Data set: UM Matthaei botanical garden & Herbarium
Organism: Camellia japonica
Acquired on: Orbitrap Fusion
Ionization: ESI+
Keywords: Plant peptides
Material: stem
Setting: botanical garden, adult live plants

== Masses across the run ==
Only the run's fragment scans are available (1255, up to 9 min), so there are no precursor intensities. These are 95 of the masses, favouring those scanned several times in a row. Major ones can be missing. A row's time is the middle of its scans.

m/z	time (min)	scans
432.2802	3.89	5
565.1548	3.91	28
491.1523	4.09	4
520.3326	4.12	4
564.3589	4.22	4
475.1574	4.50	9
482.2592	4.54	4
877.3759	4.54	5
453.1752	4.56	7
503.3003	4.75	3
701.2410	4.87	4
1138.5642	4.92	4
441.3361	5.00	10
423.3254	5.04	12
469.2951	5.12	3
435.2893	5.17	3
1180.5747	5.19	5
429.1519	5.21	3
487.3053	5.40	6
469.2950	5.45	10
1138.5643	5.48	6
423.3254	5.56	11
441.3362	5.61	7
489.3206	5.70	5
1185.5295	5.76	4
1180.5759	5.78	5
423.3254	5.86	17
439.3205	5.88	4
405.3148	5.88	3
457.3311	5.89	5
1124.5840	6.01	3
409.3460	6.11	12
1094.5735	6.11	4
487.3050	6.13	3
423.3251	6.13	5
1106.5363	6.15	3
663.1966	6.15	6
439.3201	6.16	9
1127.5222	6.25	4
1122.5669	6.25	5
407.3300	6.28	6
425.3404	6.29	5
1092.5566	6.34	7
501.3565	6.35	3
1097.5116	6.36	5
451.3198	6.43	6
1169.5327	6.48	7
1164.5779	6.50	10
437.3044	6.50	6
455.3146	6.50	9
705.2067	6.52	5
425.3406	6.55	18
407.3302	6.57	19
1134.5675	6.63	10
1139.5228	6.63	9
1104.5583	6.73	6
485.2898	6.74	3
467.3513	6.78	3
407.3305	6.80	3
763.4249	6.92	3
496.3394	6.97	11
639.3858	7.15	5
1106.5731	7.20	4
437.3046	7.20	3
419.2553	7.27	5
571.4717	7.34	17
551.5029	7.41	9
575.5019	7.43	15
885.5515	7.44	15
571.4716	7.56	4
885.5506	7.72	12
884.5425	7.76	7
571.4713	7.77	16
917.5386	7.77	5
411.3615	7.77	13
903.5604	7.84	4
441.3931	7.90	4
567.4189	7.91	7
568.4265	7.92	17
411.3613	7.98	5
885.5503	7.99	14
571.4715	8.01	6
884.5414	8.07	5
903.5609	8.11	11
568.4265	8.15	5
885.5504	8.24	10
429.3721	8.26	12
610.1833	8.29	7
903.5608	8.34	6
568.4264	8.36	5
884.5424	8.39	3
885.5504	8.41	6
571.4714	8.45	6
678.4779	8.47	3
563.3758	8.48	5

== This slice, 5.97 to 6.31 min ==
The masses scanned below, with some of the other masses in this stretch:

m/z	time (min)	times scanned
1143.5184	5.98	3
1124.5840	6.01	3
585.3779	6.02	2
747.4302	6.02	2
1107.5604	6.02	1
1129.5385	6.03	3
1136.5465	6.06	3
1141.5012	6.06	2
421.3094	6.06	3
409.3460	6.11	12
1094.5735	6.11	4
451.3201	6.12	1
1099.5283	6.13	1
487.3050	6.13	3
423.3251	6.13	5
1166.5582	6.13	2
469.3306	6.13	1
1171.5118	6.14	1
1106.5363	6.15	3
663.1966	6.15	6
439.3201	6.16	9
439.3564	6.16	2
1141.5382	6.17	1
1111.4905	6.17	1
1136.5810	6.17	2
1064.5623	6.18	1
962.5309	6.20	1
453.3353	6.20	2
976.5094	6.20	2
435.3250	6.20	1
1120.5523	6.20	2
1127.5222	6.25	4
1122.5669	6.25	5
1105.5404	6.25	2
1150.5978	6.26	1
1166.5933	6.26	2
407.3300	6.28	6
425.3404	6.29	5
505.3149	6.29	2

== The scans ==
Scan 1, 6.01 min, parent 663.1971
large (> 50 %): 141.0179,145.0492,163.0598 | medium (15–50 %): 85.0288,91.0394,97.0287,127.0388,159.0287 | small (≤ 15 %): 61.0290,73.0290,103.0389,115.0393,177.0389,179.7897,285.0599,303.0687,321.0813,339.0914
The ion is C24H39O21+. (p = 0.98). Class: Organooxygen compounds.
Peaks: 61.0290: C2H5O2+; 85.0288: C4H5O2+; 91.0394: C3H7O3+; 97.0287: C5H5O2+; 127.0388: C6H7O3+; 141.0179: C6H5O4+; 145.0492: C6H9O4+; 159.0287: C6H7O5+; 163.0598: C6H11O5+; 177.0389: C6H9O6+; 321.0813: C12H17O10+; 339.0914: C12H19O11+

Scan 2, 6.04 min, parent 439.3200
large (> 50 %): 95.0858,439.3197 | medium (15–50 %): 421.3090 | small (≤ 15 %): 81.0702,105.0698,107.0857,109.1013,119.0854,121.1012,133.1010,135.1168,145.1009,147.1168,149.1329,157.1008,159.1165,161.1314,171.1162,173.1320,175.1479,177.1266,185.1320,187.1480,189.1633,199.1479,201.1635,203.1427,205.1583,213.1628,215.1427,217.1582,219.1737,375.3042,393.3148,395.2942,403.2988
The ion is C29H43O3+. (p = 0.99). Class: Prenol lipids. Possibly formed in the source.
Peaks: 95.0858: C7H11+; 107.0857: C8H11+; 119.0854: C9H11+; 121.1012: C9H13+; 133.1010: C10H13+; 145.1009: C11H13+; 147.1168: C11H15+; 159.1165: C12H15+; 173.1320: C13H17+; 175.1479: C13H19+; 185.1320: C14H17+; 187.1480: C14H19+; 189.1633: C14H21+; 199.1479: C15H19+; 201.1635: C15H21+; 203.1427: C14H19O+; 205.1583: C14H21O+; 217.1582: C15H21O+; 219.1737: C15H23O+; 393.3148: C28H41O+; 403.2988: C29H39O+; 421.3090: C29H41O2+; 439.3197: C29H43O3+ precursor

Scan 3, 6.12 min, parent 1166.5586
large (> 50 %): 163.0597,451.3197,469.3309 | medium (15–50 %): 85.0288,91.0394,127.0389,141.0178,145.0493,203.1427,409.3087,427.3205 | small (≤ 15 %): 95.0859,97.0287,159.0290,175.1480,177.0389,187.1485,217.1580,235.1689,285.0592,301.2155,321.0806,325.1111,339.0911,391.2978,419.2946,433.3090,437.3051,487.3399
Ion C54H88NO26+, likely [M+NH4]+ of C54H84O26; structure open. (p = 0.98). Class: Prenol lipids.
Peaks: 85.0288: C4H5O2+; 91.0394: C3H7O3+; 95.0859: C7H11+; 97.0287: C5H5O2+; 127.0389: C6H7O3+; 141.0178: C6H5O4+; 145.0493: C6H9O4+; 159.0290: C6H7O5+; 163.0597: C6H11O5+; 187.1485: C14H19+; 203.1427: C14H19O+; 235.1689: C15H23O2+; 321.0806: C12H17O10+; 339.0911: C12H19O11+; 409.3087: C28H41O2+; 419.2946: C29H39O2+; 427.3205: C28H43O3+; 433.3090: C30H41O2+; 437.3051: C29H41O3+; 451.3197: C30H43O3+; 469.3309: C30H45O4+; 487.3399: C30H47O5+

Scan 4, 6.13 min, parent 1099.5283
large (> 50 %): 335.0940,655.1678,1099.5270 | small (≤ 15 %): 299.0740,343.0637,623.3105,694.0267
Tentative composition C52H84NaO23+. (p = 0.53).
Peaks: 335.0940: C11H20NaO10+; 343.0637: C12H16NaO10+; 655.1678: C23H36NaO20+; 1099.5270: C52H84NaO23+ precursor

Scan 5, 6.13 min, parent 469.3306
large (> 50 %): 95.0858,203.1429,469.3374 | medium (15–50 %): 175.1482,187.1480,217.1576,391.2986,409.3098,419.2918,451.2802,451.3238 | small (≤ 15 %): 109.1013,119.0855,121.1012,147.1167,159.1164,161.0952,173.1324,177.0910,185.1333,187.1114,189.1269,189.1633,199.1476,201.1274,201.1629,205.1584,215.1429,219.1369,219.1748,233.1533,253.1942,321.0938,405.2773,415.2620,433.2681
Precursor loses C2H4O2 to 409.3098. By mass alone: 173.1324 C13H17+, 159.1164 C12H15+, 147.1167 C11H15+, 121.1012 C9H13+, 119.0855 C9H11+, 109.1013 C8H13+, 95.0858 C7H11+. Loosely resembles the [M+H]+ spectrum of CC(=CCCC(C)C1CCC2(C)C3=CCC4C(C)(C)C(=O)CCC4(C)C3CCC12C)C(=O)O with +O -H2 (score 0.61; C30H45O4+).

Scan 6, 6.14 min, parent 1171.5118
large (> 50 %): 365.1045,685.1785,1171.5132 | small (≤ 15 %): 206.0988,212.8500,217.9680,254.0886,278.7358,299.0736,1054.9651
Comes out with scan 3, and together they fit one molecule, C54H84O26, as [M+NH4]+ there and [M+Na]+ here. The ion is then C54H84NaO26+.
Peaks: 299.0736: C11H16NaO8+; 365.1045: C12H22NaO11+; 685.1785: C24H38NaO21+; 1171.5132: C54H84NaO26+ precursor

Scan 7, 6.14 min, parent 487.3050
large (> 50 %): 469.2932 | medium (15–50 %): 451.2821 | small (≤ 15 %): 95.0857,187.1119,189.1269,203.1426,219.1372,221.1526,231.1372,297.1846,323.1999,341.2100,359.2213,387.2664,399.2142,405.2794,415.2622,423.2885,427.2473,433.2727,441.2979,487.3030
The ion is C29H43O6+. (p = 0.93).
Peaks: 95.0857: C7H11+; 203.1426: C14H19O+; 405.2794: C28H37O2+; 415.2622: C29H35O2+; 423.2885: C28H39O3+; 433.2727: C29H37O3+; 469.2932: C29H41O5+; 487.3030: C29H43O6+ precursor

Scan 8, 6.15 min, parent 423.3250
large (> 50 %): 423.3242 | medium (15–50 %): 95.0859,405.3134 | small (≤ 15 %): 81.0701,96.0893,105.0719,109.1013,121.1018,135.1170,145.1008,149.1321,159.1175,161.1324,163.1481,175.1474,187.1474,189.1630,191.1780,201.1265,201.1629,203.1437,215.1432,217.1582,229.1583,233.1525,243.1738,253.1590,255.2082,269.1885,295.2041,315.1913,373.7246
The ion is C29H43O2+. (p = 0.99).
Peaks: 81.0701: C6H9+; 95.0859: C7H11+; 109.1013: C8H13+; 121.1018: C9H13+; 135.1170: C10H15+; 145.1008: C11H13+; 149.1321: C11H17+; 159.1175: C12H15+; 161.1324: C12H17+; 163.1481: C12H19+; 175.1474: C13H19+; 187.1474: C14H19+; 203.1437: C14H19O+; 215.1432: C15H19O+; 217.1582: C15H21O+; 229.1583: C16H21O+; 243.1738: C17H23O+; 253.1590: C18H21O+; 423.3242: C29H43O2+ precursor

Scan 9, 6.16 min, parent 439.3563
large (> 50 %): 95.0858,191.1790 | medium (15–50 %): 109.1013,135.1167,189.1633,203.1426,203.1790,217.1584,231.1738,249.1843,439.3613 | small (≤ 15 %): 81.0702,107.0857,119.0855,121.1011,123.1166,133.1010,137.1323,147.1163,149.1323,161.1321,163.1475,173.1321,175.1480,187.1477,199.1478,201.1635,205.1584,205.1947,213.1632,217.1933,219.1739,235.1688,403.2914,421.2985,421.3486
The ion is C30H47O2+. (p = 1.00).
Peaks: 81.0702: C6H9+; 95.0858: C7H11+; 107.0857: C8H11+; 109.1013: C8H13+; 119.0855: C9H11+; 121.1011: C9H13+; 123.1166: C9H15+; 133.1010: C10H13+; 135.1167: C10H15+; 137.1323: C10H17+; 147.1163: C11H15+; 149.1323: C11H17+; 161.1321: C12H17+; 163.1475: C12H19+; 173.1321: C13H17+; 175.1480: C13H19+; 187.1477: C14H19+; 189.1633: C14H21+; 191.1790: C14H23+; 199.1478: C15H19+; 201.1635: C15H21+; 203.1426: C14H19O+; 203.1790: C15H23+; 205.1584: C14H21O+; 205.1947: C15H25+; 213.1632: C16H21+; 217.1584: C15H21O+; 219.1739: C15H23O+; 231.1738: C16H23O+; 235.1688: C15H23O2+; 249.1843: C16H25O2+; 421.3486: C30H45O+; 439.3613: C30H47O2+ precursor

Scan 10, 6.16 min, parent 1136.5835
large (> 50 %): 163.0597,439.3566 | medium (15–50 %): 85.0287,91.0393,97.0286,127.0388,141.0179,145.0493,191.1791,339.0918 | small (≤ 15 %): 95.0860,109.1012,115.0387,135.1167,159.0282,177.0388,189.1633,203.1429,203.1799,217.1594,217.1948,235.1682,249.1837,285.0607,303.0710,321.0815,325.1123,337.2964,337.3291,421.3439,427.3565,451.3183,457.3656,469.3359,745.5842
[M+NH4]+ of C54H86O24; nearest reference CC1(C)CCC2(C(=O)OC3OC(CO)C(O)C(O)C3O)CCC3(C)C(=CCC4C5(C)CCC(OC6OC(C(=O)O)C(OC7OC(CO)C(O)C(O)C7O)C(OC7OC(CO)C(O)C(O)C7O)C6O)C(C)(C)C5CCC43C)C2C1, or a close isomer. Belongs to Lipids and lipid-like molecules / Prenol lipids.
Peaks: 85.0287: C4H5O2+; 97.0286: C5H5O2+; 127.0388: C6H7O3+; 141.0179: C6H5O4+; 145.0493: C6H9O4+; 159.0282: C6H7O5+; 163.0597: C6H11O5+; 191.1791: C14H23+; 285.0607: C12H13O8+; 321.0815: C12H17O10+; 325.1123: C12H21O10+; 339.0918: C12H19O11+; 439.3566: C30H47O2+

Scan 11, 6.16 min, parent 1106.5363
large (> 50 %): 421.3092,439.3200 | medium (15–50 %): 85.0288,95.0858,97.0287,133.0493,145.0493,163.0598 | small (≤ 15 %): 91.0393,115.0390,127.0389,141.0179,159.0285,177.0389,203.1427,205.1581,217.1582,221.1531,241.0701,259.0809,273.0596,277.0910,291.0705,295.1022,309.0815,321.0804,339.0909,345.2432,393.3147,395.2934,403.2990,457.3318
Ion C52H84NO24+, likely [M+NH4]+ of C52H80O24; structure open. (p = 0.99).
Peaks: 85.0288: C4H5O2+; 91.0393: C3H7O3+; 95.0858: C7H11+; 97.0287: C5H5O2+; 115.0390: C5H7O3+; 127.0389: C6H7O3+; 133.0493: C5H9O4+; 141.0179: C6H5O4+; 145.0493: C6H9O4+; 163.0598: C6H11O5+; 203.1427: C14H19O+; 217.1582: C15H21O+; 221.1531: C14H21O2+; 241.0701: C11H13O6+; 259.0809: C11H15O7+; 273.0596: C11H13O8+; 295.1022: C11H19O9+; 321.0804: C12H17O10+; 339.0909: C12H19O11+; 393.3147: C28H41O+; 395.2934: C27H39O2+; 403.2990: C29H39O+; 421.3092: C29H41O2+; 439.3200: C29H43O3+

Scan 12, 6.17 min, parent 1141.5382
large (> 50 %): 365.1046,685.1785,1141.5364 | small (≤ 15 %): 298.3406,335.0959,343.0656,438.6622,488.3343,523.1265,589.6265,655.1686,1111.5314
Comes out with scan 10, and the two masses fit one molecule, C54H86O24, as [M+NH4]+ there and [M+Na]+ here. From this scan alone: Tentatively CC1(C)CCC2(CO)C(=O)CC3(C)C(=CCC4C5(C)CCC(OC6OC(C(=O)O)C(O)C(OC7OC(CO)C(O)C(O)C7OC7OC(CO)C(O)C(O)C7O)C6OC6OC(CO)C(O)C(O)C6O)C(C)(C)C5CCC43C)C2C1 or a related isomer (C54H86O24, [M+Na]+). (p = 0.52). Class: Organooxygen compounds.
Peaks: 365.1046: C12H22NaO11+; 655.1686: C23H36NaO20+; 685.1785: C24H38NaO21+; 1111.5314: C53H84NaO23+; 1141.5364: C54H86NaO24+ precursor
Candidates for C54H86O24 [M+Na]+, with the chance of each: CC1(C)CCC2(CO)C(=O)CC3(C)C(=CCC4C5(C)CCC(OC6OC(C(=O)O)C(O)C(OC7OC(CO)C(O)C(O)C7OC7OC(CO)C(O)C(O)C7O)C6OC6OC(CO)C(O)C(O)C6O)C(C)(C)C5CCC43C)C2C1, p=14%; something else, p=86%

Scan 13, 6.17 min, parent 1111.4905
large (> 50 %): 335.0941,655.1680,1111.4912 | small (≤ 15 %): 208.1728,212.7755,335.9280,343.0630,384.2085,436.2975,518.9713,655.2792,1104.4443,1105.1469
Elutes with scan 11, and the two masses fit one molecule, C52H80O24, as [M+NH4]+ there and [M+Na]+ here. The ion is then C52H80NaO24+.
Peaks: 335.0941: C11H20NaO10+; 343.0630: C12H16NaO10+; 655.1680: C23H36NaO20+; 1111.4912: C52H80NaO24+ precursor

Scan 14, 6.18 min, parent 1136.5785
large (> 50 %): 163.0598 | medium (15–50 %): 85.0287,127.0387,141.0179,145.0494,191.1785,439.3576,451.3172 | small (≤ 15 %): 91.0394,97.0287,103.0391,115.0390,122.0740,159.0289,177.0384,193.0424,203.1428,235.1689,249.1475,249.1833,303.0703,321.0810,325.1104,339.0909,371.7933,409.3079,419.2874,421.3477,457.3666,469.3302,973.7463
Tentatively Calendulaglycoside A, CC1(C)CCC2(C(=O)OC3OC(CO)C(O)C(O)C3O)CCC3(C)C(=CCC4C5(C)CCC(OC6OC(C(=O)O)C(O)C(OC7OC(CO)C(O)C(O)C7O)C6OC6OC(CO)C(O)C(O)C6O)C(C)(C)C5CCC43C)C2C1 or a related isomer (C54H86O24, [M+NH4]+). (p = 0.52). Class: Prenol lipids.
Peaks: 85.0287: C4H5O2+; 91.0394: C3H7O3+; 97.0287: C5H5O2+; 127.0387: C6H7O3+; 141.0179: C6H5O4+; 145.0494: C6H9O4+; 159.0289: C6H7O5+; 163.0598: C6H11O5+; 203.1428: C14H19O+; 303.0703: C12H15O9+; 321.0810: C12H17O10+; 339.0909: C12H19O11+; 439.3576: C30H47O2+; 457.3666: C30H49O3+; 469.3302: C30H45O4+
Candidates for C54H86O24 [M+NH4]+, with the chance of each: Calendulaglycoside A, CC1(C)CCC2(C(=O)OC3OC(CO)C(O)C(O)C3O)CCC3(C)C(=CCC4C5(C)CCC(OC6OC(C(=O)O)C(O)C(OC7OC(CO)C(O)C(O)C7O)C6OC6OC(CO)C(O)C(O)C6O)C(C)(C)C5CCC43C)C2C1, p=14%; CC1(C)CCC2(C(=O)OC3OC(CO)C(O)C(O)C3O)CCC3(C)C(=CCC4C5(C)CCC(OC6OC(C(=O)O)C(OC7OC(CO)C(O)C(O)C7O)C(OC7OC(CO)C(O)C(O)C7O)C6O)C(C)(C)C5CCC43C)C2C1, p=13%; CC1(C)CCC2(CO)C(=O)CC3(C)C(=CCC4C5(C)CCC(OC6OC(C(=O)O)C(O)C(OC7OC(CO)C(O)C(O)C7OC7OC(CO)C(O)C(O)C7O)C6OC6OC(CO)C(O)C(O)C6O)C(C)(C)C5CCC43C)C2C1, p=12%; Sandrosaponin IX, CC1(C)CCC2(C(=O)OC3OC(CO)C(O)C(O)C3O)CCC3(C)C(=CCC4C5(C)CCC(OC6OC(C(=O)O)C(O)C(O)C6OC6OC(CO)C(O)C(O)C6OC6OC(CO)C(O)C(O)C6O)C(C)(C)C5CCC43C)C2C1, p=11%; something else, p=50%

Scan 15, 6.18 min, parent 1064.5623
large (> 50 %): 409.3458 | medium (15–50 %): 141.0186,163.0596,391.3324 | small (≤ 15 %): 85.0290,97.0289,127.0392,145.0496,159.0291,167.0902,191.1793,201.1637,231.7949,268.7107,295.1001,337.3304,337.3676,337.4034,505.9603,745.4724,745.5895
Ion C51H86NO22+, likely [M+NH4]+ of C51H82O22; structure open. (p = 0.96).
Peaks: 85.0290: C4H5O2+; 97.0289: C5H5O2+; 127.0392: C6H7O3+; 141.0186: C6H5O4+; 145.0496: C6H9O4+; 159.0291: C6H7O5+; 163.0596: C6H11O5+; 191.1793: C14H23+; 201.1637: C15H21+; 409.3458: C29H45O+; 745.4724: C39H69O13+; 745.5895: C45H79NO7+•

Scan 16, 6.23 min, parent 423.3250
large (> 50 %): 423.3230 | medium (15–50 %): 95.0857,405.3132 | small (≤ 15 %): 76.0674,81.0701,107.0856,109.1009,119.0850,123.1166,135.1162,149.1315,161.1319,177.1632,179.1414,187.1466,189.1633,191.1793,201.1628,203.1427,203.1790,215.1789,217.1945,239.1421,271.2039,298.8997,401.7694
By mass alone: 161.1319 C12H17+, 135.1162 C10H15+, 123.1166 C9H15+, 119.0850 C9H11+, 109.1009 C8H13+, 107.0856 C8H11+, 95.0857 C7H11+, 81.0701 C6H9+.

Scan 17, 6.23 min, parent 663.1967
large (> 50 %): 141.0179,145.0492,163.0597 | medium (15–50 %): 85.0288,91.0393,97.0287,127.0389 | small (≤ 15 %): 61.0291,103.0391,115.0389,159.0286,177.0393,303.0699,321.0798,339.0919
The ion is C24H39O21+. (p = 0.98). Class: Organooxygen compounds.
Peaks: 61.0291: C2H5O2+; 85.0288: C4H5O2+; 91.0393: C3H7O3+; 97.0287: C5H5O2+; 127.0389: C6H7O3+; 141.0179: C6H5O4+; 145.0492: C6H9O4+; 159.0286: C6H7O5+; 163.0597: C6H11O5+; 177.0393: C6H9O6+; 339.0919: C12H19O11+

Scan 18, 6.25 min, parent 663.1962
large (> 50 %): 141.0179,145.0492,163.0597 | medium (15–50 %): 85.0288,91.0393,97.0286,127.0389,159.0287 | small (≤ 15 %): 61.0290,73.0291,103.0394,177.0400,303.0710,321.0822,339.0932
The ion is C24H39O21+. (p = 0.98). Class: Organooxygen compounds.
Peaks: 61.0290: C2H5O2+; 85.0288: C4H5O2+; 91.0393: C3H7O3+; 97.0286: C5H5O2+; 103.0394: C4H7O3+; 127.0389: C6H7O3+; 141.0179: C6H5O4+; 145.0492: C6H9O4+; 159.0287: C6H7O5+; 163.0597: C6H11O5+; 177.0400: C6H9O6+; 321.0822: C12H17O10+; 339.0932: C12H19O11+

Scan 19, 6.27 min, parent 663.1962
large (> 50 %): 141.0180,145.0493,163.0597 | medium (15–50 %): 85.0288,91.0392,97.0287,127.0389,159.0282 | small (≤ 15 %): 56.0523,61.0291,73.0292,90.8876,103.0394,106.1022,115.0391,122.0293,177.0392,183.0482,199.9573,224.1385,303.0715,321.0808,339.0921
The ion is C24H39O21+. (p = 0.98). Class: Organooxygen compounds.
Peaks: 61.0291: C2H5O2+; 85.0288: C4H5O2+; 91.0392: C3H7O3+; 97.0287: C5H5O2+; 103.0394: C4H7O3+; 127.0389: C6H7O3+; 141.0180: C6H5O4+; 145.0493: C6H9O4+; 159.0282: C6H7O5+; 163.0597: C6H11O5+; 177.0392: C6H9O6+; 339.0921: C12H19O11+

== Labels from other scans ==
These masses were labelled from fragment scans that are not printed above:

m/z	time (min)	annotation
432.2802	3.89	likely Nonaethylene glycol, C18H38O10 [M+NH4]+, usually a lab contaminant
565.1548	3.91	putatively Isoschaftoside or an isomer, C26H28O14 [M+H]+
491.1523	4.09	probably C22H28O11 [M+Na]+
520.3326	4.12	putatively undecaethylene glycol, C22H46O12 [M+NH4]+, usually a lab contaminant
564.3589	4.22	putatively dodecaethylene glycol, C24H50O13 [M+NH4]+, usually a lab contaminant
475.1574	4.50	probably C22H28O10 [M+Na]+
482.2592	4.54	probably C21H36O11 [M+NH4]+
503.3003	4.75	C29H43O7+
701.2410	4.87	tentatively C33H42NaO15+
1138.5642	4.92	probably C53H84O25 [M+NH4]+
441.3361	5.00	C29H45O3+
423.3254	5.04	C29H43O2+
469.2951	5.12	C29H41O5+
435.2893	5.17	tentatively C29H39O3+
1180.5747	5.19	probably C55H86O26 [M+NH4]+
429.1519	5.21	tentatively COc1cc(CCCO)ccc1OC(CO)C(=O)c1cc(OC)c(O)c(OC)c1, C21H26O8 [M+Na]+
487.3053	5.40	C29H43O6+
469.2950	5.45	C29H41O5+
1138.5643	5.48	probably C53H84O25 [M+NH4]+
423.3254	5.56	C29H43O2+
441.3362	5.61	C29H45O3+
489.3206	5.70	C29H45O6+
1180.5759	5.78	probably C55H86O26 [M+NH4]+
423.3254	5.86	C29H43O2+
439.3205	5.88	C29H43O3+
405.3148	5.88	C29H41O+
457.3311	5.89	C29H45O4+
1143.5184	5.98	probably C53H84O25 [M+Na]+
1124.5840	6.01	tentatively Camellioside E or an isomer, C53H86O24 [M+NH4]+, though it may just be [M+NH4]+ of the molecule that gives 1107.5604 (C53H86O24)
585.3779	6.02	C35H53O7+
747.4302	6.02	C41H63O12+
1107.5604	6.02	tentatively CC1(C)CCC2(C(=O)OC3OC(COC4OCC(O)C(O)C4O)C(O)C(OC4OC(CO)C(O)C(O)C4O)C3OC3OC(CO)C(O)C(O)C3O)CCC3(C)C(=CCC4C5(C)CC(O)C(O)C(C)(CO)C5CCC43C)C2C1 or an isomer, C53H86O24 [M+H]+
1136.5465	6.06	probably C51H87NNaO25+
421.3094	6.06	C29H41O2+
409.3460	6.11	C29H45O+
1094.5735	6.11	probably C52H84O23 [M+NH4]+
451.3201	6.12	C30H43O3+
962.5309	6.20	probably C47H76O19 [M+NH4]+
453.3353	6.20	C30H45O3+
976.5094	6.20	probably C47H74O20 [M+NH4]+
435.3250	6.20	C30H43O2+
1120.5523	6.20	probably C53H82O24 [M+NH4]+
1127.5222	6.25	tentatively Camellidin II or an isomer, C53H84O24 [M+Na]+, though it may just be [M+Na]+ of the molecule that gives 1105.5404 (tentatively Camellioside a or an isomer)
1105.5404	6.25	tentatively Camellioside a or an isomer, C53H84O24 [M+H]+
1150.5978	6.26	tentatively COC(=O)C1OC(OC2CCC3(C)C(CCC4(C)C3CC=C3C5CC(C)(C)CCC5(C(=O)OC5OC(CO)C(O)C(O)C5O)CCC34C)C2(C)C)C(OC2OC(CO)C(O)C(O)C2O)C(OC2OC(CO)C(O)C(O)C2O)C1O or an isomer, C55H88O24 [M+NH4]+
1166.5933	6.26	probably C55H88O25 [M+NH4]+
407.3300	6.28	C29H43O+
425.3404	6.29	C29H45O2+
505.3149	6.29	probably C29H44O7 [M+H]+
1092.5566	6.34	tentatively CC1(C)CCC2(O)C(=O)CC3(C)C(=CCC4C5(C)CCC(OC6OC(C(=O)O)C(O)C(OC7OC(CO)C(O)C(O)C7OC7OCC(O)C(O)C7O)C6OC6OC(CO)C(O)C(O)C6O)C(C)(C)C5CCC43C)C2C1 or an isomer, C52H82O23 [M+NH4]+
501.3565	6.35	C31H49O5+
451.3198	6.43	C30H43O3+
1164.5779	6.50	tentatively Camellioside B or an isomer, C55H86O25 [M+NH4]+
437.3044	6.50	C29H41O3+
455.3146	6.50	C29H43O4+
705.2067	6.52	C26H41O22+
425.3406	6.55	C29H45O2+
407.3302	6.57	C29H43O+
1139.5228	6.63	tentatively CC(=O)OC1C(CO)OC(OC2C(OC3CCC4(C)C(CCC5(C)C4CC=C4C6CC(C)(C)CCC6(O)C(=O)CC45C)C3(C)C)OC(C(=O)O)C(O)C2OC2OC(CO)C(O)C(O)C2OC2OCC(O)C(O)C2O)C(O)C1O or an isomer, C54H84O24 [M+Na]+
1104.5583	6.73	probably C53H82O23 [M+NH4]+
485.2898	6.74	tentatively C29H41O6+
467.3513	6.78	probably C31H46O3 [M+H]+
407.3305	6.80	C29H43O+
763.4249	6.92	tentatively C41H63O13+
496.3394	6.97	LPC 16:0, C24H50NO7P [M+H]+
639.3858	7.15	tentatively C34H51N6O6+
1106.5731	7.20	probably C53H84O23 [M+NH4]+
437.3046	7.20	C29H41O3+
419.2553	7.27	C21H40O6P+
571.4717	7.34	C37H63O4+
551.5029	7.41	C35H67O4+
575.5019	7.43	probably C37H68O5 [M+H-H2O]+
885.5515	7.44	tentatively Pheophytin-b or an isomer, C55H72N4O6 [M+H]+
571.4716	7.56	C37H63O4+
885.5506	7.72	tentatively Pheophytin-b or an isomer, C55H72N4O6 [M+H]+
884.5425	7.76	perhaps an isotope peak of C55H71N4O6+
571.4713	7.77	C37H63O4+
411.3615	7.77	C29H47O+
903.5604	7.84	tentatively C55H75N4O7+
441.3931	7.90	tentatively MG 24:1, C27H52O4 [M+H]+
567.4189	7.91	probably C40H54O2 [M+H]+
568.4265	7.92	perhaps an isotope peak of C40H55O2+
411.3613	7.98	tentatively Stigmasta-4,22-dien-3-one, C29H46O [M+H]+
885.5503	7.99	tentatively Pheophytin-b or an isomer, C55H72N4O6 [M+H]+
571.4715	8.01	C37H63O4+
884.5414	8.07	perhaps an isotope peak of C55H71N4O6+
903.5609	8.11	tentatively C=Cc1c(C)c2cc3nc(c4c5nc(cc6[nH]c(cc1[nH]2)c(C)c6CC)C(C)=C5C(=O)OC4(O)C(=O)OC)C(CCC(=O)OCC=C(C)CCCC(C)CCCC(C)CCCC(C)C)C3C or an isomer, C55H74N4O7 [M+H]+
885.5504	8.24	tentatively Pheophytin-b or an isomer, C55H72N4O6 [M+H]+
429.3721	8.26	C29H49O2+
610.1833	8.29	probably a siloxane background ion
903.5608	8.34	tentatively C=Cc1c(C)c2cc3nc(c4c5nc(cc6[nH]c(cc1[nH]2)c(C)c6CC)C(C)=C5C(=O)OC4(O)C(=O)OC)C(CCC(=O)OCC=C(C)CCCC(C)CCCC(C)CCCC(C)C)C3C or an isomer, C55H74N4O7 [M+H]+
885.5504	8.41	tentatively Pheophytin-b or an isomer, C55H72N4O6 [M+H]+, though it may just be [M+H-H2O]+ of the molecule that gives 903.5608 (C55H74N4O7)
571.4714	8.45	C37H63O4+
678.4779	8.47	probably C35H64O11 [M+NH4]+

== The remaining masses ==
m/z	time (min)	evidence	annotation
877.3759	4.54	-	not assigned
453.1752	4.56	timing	probably [M+H]+ of the molecule that gives 475.1574 (C22H28O10)
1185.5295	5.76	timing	probably [M+Na]+ of the molecule that gives 1180.5759 (C55H86O26)
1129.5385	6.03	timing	probably [M+Na]+ of the molecule that gives 1107.5604 (C53H86O24)
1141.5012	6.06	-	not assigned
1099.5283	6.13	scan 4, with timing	probably [M+Na]+ of the molecule that gives 1094.5735 (C52H84O23)
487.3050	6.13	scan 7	C29H43O6+
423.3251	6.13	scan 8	C29H43O2+
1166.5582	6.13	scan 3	probably C54H84O26 [M+NH4]+
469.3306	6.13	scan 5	not assigned
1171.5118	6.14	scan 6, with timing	probably [M+Na]+ of the molecule that gives 1166.5582 (C54H84O26)
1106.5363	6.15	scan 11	probably C52H80O24 [M+NH4]+
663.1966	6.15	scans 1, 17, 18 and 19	C24H39O21+
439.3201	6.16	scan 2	C29H43O3+
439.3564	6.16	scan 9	C30H47O2+
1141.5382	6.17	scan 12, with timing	tentatively CC1(C)CCC2(CO)C(=O)CC3(C)C(=CCC4C5(C)CCC(OC6OC(C(=O)O)C(O)C(OC7OC(CO)C(O)C(O)C7OC7OC(CO)C(O)C(O)C7O)C6OC6OC(CO)C(O)C(O)C6O)C(C)(C)C5CCC43C)C2C1 or an isomer, C54H86O24 [M+Na]+, though it may just be [M+Na]+ of the molecule that gives 1136.5810 (C54H86O24)
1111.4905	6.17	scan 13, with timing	probably [M+Na]+ of the molecule that gives 1106.5363 (C52H80O24)
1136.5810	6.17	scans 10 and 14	tentatively CC1(C)CCC2(C(=O)OC3OC(CO)C(O)C(O)C3O)CCC3(C)C(=CCC4C5(C)CCC(OC6OC(C(=O)O)C(OC7OC(CO)C(O)C(O)C7O)C(OC7OC(CO)C(O)C(O)C7O)C6O)C(C)(C)C5CCC43C)C2C1 or an isomer, C54H86O24 [M+NH4]+
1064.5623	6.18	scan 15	probably C51H82O22 [M+NH4]+
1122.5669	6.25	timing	probably [M+NH4]+ of the molecule that gives 1105.5404 (tentatively Camellioside a or an isomer)
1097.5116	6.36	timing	probably [M+Na]+ of the molecule that gives 1092.5566 (C52H82O23)
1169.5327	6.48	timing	probably [M+Na]+ of the molecule that gives 1164.5779 (tentatively Camellioside B or an isomer)
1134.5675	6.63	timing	probably [M+NH4]+ of the molecule that gives 1139.5228 (C54H84O24)
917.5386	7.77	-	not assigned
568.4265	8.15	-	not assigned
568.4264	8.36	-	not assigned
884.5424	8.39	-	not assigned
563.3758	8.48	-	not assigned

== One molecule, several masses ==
- At 4.50 min, 2 masses probably come from one molecule, C22H28O10: 475.1574 [M+Na]+ and 453.1752 [M+H]+.
- At 5.78 min, 2 masses probably come from one molecule, C55H86O26: 1180.5759 [M+NH4]+ and 1185.5295 [M+Na]+.
- At 6.02 min, 2 masses probably come from one molecule, tentatively CC1(C)CCC2(C(=O)OC3OC(COC4OCC(O)C(O)C4O)C(O)C(OC4OC(CO)C(O)C(O)C4O)C3OC3OC(CO)C(O)C(O)C3O)CCC3(C)C(=CCC4C5(C)CC(O)C(O)C(C)(CO)C5CCC43C)C2C1 or an isomer (C53H86O24): 1107.5604 [M+H]+ and 1129.5385 [M+Na]+.
- At 6.11 min, 2 masses probably come from one molecule, C52H84O23: 1094.5735 [M+NH4]+ and 1099.5283 [M+Na]+.
- At 6.13 min, 2 masses probably come from one molecule, C54H84O26: 1166.5582 [M+NH4]+ and 1171.5118 [M+Na]+.
- At 6.15 min, 2 masses probably come from one molecule, C52H80O24: 1106.5363 [M+NH4]+ and 1111.4905 [M+Na]+.
- At 6.25 min, 2 masses probably come from one molecule, tentatively Camellioside a or an isomer (C53H84O24): 1105.5404 [M+H]+ and 1122.5669 [M+NH4]+.
- At 6.34 min, 2 masses probably come from one molecule, tentatively CC1(C)CCC2(O)C(=O)CC3(C)C(=CCC4C5(C)CCC(OC6OC(C(=O)O)C(O)C(OC7OC(CO)C(O)C(O)C7OC7OCC(O)C(O)C7O)C6OC6OC(CO)C(O)C(O)C6O)C(C)(C)C5CCC43C)C2C1 or an isomer (C52H82O23): 1092.5566 [M+NH4]+ and 1097.5116 [M+Na]+.
- At 6.50 min, 2 masses probably come from one molecule, tentatively Camellioside B or an isomer (C55H86O25): 1164.5779 [M+NH4]+ and 1169.5327 [M+Na]+.
- At 6.63 min, 2 masses probably come from one molecule, tentatively CC(=O)OC1C(CO)OC(OC2C(OC3CCC4(C)C(CCC5(C)C4CC=C4C6CC(C)(C)CCC6(O)C(=O)CC45C)C3(C)C)OC(C(=O)O)C(O)C2OC2OC(CO)C(O)C(O)C2OC2OCC(O)C(O)C2O)C(O)C1O or an isomer (C54H84O24): 1139.5228 [M+Na]+ and 1134.5675 [M+NH4]+.